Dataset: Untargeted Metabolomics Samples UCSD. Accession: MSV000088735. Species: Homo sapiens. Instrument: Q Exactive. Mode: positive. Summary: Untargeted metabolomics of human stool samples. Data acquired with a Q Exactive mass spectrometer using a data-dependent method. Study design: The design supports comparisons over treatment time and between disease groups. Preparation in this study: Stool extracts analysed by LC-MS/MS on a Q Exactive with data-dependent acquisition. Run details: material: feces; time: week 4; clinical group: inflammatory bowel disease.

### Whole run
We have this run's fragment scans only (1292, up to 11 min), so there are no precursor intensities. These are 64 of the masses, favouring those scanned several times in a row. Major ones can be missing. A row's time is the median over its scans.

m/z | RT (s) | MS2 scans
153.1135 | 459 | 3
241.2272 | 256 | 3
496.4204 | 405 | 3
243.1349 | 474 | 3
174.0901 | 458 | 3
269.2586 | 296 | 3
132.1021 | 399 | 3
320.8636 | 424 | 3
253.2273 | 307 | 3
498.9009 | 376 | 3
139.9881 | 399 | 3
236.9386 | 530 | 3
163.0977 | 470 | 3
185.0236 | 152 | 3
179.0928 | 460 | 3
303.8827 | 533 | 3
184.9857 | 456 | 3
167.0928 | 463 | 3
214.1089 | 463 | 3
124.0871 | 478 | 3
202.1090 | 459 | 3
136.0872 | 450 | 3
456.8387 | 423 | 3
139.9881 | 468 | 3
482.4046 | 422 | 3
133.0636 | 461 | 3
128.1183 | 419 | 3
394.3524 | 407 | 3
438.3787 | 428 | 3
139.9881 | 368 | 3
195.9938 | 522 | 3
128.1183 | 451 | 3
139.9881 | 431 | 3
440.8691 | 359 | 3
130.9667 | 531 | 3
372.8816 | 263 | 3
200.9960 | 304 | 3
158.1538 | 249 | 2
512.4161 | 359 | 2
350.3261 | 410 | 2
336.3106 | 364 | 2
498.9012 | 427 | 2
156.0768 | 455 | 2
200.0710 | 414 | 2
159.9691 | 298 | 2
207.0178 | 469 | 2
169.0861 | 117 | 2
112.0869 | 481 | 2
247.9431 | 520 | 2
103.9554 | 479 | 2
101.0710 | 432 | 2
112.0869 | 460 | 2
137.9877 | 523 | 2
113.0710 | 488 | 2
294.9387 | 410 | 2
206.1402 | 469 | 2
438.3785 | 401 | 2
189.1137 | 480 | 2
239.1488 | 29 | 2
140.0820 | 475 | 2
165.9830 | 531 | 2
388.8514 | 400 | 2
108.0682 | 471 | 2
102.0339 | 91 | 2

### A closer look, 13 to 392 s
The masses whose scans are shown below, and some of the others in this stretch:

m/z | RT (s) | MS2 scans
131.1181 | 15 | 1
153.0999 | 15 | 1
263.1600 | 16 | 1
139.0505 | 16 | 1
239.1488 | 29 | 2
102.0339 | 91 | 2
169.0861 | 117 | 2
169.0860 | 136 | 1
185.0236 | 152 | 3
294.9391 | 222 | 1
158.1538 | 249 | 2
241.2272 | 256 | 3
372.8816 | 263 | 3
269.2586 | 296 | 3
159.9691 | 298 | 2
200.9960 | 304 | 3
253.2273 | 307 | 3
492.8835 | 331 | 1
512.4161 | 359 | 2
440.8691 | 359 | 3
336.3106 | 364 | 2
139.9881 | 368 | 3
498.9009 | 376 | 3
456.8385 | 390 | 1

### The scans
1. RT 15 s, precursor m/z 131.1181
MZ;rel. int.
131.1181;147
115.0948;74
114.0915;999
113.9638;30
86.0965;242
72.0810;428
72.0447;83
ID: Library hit: N-acetylputrescine; C6H14N2O; [M+H]+; CC(=O)NCCCCN.
Peaks:
  131.1181 C6H15N2O+ (precursor)
  114.0915 C6H12NO+
  86.0965 C5H12N+
  72.0810 C4H10N+ (piece *CCCCN)
  72.0447 C3H6NO+

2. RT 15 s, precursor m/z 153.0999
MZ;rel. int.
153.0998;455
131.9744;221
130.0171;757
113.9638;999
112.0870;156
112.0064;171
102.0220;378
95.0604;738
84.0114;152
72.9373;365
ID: Elutes with scan 1, and together they fit one molecule, C6H14N2O, as [M+H]+ there and [M+Na]+ here. The ion is then C6H14N2NaO+.

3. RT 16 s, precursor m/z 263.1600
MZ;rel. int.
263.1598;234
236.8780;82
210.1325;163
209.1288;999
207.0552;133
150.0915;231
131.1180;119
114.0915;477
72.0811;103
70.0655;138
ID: Likely formula C11H22N2O5 ([M+H]+, ion C11H23N2O5+). (p = 0.83).
Peaks:
  263.1598 C11H23N2O5+ (precursor)
  209.1288 C11H17N2O2+
  150.0915 C9H12NO+
  131.1180 C6H15N2O+
  114.0915 C6H12NO+
  72.0811 C4H10N+
  70.0655 C4H8N+
Ranked candidates for C11H22N2O5 [M+H]+:
  CC(=O)NCCCCNCC(=O)C(O)C(O)CO (in silico) 0.14
  other 0.86

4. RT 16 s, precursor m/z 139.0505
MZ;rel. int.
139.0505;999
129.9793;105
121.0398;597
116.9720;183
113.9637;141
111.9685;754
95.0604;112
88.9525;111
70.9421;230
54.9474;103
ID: Likely formula C6H6N2O2 ([M+H]+, ion C6H7N2O2+).

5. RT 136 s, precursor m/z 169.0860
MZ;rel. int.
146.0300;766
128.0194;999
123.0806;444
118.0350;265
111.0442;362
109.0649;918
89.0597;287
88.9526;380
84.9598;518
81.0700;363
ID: Likely formula C9H12O3 ([M+H]+, ion C9H13O3+). Much of the strong signal is not assigned to this ion.

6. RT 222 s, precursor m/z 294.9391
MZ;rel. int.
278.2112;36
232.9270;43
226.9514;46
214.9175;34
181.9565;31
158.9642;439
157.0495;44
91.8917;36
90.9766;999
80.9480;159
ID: Likely salt cluster ion. (p = 0.80)

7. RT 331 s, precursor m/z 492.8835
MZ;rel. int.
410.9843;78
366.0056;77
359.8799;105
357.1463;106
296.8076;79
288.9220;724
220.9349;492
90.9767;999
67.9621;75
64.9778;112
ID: Likely inorganic or metal-containing ion. (p = 0.80)

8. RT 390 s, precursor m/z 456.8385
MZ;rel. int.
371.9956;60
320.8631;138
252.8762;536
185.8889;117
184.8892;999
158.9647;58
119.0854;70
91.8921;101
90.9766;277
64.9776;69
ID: Likely inorganic or metal-containing ion. (p = 0.80)

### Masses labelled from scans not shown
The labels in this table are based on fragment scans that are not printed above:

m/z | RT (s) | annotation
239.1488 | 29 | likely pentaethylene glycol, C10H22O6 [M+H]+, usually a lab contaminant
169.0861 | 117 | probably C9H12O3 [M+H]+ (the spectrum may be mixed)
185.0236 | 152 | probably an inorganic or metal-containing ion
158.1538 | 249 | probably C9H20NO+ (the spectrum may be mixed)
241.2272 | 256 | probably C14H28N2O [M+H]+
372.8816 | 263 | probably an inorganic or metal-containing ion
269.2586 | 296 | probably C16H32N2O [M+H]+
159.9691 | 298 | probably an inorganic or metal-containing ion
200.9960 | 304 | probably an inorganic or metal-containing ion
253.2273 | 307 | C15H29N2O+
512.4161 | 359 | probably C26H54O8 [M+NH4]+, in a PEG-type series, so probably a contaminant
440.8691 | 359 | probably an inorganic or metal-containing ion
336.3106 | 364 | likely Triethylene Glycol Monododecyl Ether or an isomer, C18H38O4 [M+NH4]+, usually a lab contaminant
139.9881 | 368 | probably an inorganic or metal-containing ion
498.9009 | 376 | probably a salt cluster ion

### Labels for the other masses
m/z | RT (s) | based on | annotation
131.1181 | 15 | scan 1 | putatively N-acetylputrescine, C6H14N2O [M+H]+
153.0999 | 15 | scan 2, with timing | probably [M+Na]+ of the molecule that gives 131.1181 (putatively N-acetylputrescine)
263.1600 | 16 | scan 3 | probably C11H22N2O5 [M+H]+
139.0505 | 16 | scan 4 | probably C6H6N2O2 [M+H]+
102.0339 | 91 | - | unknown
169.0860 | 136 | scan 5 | probably C9H12O3 [M+H]+ (the spectrum may be mixed)
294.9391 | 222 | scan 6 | probably a salt cluster ion
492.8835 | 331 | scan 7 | probably an inorganic or metal-containing ion
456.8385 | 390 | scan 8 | probably an inorganic or metal-containing ion

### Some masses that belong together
- At 15 s, 2 masses probably come from one molecule, putatively N-acetylputrescine (C6H14N2O): 131.1181 [M+H]+ and 153.0999 [M+Na]+.